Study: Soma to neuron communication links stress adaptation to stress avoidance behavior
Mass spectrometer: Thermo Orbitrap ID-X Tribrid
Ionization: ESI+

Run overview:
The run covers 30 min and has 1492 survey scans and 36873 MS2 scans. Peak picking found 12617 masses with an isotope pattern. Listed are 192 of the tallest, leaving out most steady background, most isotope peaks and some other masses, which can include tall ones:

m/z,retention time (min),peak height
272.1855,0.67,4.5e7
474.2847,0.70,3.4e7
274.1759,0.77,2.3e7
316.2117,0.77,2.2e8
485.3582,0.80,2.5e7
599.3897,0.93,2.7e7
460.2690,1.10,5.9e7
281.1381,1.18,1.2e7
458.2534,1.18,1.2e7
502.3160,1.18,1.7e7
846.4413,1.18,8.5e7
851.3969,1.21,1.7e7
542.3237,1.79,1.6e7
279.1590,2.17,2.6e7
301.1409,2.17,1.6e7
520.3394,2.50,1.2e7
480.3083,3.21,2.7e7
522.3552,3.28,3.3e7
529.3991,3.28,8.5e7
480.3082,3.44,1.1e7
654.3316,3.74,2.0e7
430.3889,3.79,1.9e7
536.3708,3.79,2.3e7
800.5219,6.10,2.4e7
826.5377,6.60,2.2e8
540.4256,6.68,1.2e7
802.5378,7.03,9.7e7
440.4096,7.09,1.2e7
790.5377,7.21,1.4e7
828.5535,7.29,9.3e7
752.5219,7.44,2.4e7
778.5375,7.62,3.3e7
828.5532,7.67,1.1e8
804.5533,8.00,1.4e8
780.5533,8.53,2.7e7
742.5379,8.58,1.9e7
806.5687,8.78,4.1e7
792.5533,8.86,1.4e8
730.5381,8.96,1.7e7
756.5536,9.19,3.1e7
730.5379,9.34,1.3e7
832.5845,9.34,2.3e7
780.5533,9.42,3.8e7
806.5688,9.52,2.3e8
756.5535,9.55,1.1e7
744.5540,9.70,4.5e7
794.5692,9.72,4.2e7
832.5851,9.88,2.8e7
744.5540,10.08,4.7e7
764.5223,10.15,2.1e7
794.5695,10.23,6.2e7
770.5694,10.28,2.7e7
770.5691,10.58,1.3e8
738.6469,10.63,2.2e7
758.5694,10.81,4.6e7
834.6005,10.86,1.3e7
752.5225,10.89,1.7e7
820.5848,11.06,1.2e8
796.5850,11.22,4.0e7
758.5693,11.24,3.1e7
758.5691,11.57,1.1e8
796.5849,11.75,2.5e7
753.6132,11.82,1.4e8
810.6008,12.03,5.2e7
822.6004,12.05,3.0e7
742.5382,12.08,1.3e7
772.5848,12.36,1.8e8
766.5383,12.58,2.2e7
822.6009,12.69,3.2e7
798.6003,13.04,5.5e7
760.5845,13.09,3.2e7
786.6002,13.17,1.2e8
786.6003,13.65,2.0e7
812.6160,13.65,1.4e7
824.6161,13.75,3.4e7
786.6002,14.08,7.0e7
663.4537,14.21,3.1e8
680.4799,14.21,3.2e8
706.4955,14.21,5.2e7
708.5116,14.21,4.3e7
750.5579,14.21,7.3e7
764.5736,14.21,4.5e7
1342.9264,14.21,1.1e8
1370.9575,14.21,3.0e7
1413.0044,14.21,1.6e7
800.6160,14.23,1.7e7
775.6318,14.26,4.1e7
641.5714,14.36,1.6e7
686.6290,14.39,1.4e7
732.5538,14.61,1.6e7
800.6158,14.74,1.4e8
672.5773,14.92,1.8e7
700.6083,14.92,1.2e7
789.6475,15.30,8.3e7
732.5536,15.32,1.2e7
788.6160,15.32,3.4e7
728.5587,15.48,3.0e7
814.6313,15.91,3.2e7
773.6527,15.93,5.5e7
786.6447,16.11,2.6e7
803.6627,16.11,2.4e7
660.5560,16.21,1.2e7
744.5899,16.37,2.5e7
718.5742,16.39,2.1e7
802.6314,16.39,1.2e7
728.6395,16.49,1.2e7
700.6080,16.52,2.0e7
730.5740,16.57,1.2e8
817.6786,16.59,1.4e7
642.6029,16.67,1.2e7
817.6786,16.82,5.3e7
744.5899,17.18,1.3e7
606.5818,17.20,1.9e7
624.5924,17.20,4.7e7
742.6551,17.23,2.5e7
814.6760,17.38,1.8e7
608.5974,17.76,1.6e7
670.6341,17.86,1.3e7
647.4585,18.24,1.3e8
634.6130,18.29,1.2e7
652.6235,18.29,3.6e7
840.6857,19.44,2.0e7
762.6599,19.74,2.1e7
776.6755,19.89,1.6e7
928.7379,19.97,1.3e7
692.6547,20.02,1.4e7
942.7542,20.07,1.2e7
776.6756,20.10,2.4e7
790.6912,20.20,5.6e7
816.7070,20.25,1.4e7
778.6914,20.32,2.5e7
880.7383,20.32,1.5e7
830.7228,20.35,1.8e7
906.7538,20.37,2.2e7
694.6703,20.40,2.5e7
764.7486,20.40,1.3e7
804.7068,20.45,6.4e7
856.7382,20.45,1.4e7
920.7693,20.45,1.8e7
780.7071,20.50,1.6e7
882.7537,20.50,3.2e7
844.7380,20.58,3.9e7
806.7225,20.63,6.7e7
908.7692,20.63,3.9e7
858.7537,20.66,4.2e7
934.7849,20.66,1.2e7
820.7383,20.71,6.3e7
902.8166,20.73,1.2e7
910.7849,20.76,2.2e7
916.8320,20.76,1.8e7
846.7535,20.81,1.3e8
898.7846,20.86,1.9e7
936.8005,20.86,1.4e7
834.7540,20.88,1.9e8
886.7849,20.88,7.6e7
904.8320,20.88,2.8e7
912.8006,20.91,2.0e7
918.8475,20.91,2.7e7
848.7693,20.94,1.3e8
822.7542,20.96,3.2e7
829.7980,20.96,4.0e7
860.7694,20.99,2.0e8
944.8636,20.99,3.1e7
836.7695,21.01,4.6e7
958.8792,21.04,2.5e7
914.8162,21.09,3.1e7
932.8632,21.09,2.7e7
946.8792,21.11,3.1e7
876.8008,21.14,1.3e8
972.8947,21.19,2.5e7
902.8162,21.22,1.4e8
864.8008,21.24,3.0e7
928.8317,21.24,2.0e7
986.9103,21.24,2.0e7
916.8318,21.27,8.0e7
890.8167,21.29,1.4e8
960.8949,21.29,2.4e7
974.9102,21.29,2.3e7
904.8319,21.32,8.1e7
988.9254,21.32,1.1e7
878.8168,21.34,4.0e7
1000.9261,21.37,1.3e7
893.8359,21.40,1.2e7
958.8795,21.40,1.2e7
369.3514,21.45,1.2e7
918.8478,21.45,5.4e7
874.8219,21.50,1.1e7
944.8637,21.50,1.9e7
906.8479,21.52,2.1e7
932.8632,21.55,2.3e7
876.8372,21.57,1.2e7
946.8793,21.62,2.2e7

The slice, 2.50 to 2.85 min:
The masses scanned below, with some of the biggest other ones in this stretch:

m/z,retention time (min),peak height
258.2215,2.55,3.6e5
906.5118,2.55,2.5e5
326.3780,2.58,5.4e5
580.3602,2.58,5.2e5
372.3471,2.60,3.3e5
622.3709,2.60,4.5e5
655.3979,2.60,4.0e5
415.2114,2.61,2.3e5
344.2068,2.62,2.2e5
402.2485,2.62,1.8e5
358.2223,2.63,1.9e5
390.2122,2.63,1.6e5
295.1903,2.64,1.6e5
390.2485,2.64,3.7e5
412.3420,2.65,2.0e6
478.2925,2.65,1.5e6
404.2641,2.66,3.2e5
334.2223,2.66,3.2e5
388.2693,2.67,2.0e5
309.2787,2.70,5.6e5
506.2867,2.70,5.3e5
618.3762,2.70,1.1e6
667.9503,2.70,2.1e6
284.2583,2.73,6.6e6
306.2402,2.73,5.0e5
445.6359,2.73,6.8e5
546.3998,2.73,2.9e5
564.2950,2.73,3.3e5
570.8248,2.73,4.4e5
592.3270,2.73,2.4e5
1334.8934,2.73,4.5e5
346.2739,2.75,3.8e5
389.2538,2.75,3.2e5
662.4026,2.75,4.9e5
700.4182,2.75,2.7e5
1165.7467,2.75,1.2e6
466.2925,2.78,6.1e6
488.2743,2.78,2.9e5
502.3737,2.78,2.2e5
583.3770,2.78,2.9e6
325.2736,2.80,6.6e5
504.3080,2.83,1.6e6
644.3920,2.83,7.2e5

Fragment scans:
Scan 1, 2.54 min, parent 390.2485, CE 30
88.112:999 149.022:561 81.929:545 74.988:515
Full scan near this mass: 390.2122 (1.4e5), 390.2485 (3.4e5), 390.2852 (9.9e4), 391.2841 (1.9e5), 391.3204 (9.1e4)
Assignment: Tentative composition C19H36NO7+. This scan alone may not settle the call. Estimated probability 0.83.

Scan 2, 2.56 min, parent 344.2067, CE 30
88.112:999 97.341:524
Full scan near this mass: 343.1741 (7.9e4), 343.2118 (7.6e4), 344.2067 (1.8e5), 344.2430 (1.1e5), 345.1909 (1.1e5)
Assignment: Tentative composition C17H30NO6+. This ion alone may not settle the call. Estimated probability 0.68. The spectrum may be mixed.

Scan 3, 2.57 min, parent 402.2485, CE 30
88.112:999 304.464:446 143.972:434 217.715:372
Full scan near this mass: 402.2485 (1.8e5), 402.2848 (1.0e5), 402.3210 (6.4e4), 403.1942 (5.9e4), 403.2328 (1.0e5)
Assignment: Tentative composition C20H36NO7+. This scan alone may not settle the call. Some main peaks are unassigned, so the spectrum may be mixed. The spectrum may be mixed.

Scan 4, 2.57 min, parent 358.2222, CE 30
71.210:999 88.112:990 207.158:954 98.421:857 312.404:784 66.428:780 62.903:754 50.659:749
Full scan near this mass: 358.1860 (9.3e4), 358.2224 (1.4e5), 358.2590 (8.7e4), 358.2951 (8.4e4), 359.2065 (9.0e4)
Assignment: Tentative composition C18H32NO6+. Some main peaks are unassigned, so the spectrum may be mixed. The spectrum may be mixed.

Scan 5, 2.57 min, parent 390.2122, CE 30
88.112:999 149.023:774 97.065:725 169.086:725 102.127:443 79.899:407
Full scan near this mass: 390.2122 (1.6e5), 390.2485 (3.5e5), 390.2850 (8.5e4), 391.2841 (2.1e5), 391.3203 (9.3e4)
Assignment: Tentative composition C18H32NO8+. This scan alone may not settle the call. Estimated probability 0.79. The spectrum may be mixed.

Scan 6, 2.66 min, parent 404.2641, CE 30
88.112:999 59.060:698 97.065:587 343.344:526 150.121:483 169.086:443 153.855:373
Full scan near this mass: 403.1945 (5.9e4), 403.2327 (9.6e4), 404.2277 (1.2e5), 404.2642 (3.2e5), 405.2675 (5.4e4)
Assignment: Tentative composition C20H38NO7+. This scan alone may not settle the call. Some main peaks are unassigned, so the spectrum may be mixed.

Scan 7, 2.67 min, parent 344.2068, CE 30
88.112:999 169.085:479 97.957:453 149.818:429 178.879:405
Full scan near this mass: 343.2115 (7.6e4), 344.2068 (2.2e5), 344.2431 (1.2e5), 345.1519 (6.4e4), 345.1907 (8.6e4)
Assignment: Ion formula C17H30NO6+; adduct and structure open. This ion alone may not settle the call. Estimated probability 0.92.

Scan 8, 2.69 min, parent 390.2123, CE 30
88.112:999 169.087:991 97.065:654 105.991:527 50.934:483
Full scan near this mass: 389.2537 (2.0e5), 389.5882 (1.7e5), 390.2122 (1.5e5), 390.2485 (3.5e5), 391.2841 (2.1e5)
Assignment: Tentative composition C18H32NO8+. This scan alone may not settle the call. Estimated probability 0.79. The spectrum may be mixed.

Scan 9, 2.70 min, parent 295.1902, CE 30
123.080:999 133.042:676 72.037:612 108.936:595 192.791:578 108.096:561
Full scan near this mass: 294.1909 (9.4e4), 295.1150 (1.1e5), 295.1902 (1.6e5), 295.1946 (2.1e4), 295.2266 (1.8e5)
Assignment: Tentative composition C17H27O4+. The spectrum may be mixed.

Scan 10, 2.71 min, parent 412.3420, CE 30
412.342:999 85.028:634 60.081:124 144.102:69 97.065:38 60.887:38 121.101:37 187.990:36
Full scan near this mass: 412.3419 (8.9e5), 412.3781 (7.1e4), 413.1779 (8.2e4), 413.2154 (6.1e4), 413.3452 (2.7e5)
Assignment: Ion formula C24H46NO4+; adduct and structure open. Estimated probability 1.00. Class: Fatty Acyls.

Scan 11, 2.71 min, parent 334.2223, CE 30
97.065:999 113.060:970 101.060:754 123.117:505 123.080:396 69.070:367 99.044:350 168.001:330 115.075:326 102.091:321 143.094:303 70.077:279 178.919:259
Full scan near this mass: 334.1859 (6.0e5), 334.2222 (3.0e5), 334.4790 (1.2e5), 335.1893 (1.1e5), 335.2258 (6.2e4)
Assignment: Ion formula C16H32NO6+; adduct and structure open. This scan alone may not settle the call. Estimated probability 0.93. The spectrum may be mixed.

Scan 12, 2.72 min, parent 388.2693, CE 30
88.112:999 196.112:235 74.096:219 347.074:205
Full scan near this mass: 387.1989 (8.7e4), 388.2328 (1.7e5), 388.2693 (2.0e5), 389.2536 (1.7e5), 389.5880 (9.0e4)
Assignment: Tentative composition C20H38NO6+. Estimated probability 0.64. The spectrum may be mixed.
Chance of each structure for C20H34O6 [M+NH4]+: TXB2, CCCCCC(O)C=CC1OC(O)CC(O)C1CC=CCCCC(=O)O, p=14%; something else, p=86%

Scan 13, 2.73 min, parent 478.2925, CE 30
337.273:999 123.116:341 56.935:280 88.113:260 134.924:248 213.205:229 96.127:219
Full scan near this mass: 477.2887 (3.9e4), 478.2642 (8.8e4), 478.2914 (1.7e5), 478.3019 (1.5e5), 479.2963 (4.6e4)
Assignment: Precursor loses C2H8NO4P to 337.273. Likely the lipid LPE 18:2 (C23H44NO7P, [M+H]+). Estimated probability 0.82. The spectrum may be mixed.

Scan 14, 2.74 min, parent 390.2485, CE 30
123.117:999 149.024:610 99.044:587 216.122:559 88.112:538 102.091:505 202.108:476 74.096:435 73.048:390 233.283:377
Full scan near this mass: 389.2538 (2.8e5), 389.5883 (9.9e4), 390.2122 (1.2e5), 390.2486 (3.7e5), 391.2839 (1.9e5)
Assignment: Tentative composition C19H36NO7+. This scan alone may not settle the call. Estimated probability 0.82. The spectrum may be mixed.

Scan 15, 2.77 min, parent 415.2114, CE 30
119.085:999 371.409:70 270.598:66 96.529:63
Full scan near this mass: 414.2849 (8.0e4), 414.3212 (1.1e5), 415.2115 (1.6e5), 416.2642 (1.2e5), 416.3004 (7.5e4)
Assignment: Ion formula C24H31O6+; adduct and structure open. This scan alone may not settle the call. Estimated probability 0.93.
Chance of each structure: Schizandrin, COc1cc2c(c(OC)c1OC)-c1c(cc(OC)c(OC)c1OC)CC(C)(O)C(C)C2 as [M+H-H2O]+, p=21%; Dimethyldibenzylidene sorbitol, Cc1ccc(C2OC3COC(c4ccc(C)c(C)c4)OC3C(C(O)CO)O2)cc1C as [M+H]+, p=5%; CCc1ccc(C2OC3COC(c4ccc(CC)cc4)OC3C(C(O)CO)O2)cc1 as [M+H]+, p=3%; something else, p=71%

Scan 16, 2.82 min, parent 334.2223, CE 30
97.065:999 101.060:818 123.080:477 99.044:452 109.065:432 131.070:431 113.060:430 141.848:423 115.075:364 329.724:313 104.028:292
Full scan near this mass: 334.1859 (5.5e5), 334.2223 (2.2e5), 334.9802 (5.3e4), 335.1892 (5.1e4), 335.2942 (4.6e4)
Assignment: Tentative composition C16H32NO6+. Estimated probability 0.86. The spectrum may be mixed.
Chance of each structure for C16H28O6 [M+NH4]+: CCCCOC1C(C2COC(C)(C)O2)OC2OC(C)(C)OC21, p=11%; something else, p=89%

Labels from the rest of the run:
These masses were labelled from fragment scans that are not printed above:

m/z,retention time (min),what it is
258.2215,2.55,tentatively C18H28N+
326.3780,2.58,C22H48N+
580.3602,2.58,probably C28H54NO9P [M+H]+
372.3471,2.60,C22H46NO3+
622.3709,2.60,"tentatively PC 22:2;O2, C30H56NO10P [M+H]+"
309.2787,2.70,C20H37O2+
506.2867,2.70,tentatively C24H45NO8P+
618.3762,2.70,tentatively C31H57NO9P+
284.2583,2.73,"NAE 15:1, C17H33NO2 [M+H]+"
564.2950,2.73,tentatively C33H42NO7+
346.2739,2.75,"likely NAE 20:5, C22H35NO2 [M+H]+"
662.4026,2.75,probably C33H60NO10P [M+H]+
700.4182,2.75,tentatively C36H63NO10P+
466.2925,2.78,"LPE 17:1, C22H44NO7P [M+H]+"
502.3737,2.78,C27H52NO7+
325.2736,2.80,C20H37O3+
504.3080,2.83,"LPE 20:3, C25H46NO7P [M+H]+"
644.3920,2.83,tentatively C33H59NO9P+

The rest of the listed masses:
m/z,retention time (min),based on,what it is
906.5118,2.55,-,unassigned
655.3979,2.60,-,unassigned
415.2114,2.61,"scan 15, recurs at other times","probably C24H31O6+ (perhaps background, or a peak's tail)"
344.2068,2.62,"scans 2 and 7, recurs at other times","tentatively C17H30NO6+ (the spectrum may be mixed) (perhaps background, or a peak's tail)"
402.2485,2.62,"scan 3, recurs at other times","tentatively C20H36NO7+ (the spectrum may be mixed) (perhaps background, or a peak's tail)"
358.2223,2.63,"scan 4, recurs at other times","tentatively C18H32NO6+ (the spectrum may be mixed) (perhaps background, or a peak's tail)"
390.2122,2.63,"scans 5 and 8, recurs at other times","tentatively C18H32NO8+ (the spectrum may be mixed) (perhaps background, or a peak's tail)"
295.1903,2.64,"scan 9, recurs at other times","tentatively C17H27O4+ (the spectrum may be mixed) (perhaps background, or a peak's tail)"
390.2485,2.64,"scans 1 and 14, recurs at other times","tentatively C19H36NO7+ (perhaps background, or a peak's tail)"
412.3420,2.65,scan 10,C24H46NO4+
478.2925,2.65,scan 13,"likely LPE 18:2, C23H44NO7P [M+H]+ (the spectrum may be mixed)"
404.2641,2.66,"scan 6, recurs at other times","tentatively C20H38NO7+ (the spectrum may be mixed) (perhaps background, or a peak's tail)"
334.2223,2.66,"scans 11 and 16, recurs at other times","probably C16H32NO6+ (the spectrum may be mixed) (perhaps background, or a peak's tail)"
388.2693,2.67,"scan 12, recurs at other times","tentatively C20H38NO6+ (the spectrum may be mixed) (perhaps background, or a peak's tail)"
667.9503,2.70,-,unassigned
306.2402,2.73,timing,probably [M+Na]+ of the molecule that gives 284.2583 (NAE 15:1)
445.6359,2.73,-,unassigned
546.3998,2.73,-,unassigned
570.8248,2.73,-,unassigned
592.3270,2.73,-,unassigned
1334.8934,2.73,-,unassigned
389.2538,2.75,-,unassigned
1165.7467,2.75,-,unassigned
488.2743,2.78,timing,probably [M+Na]+ of the molecule that gives 466.2925 (LPE 17:1)
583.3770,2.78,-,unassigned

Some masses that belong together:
- At 2.73 min, 2 masses probably come from one molecule, NAE 15:1 (C17H33NO2): 284.2583 [M+H]+ and 306.2402 [M+Na]+.
- At 2.78 min, 2 masses probably come from one molecule, LPE 17:1 (C22H44NO7P): 466.2925 [M+H]+ and 488.2743 [M+Na]+.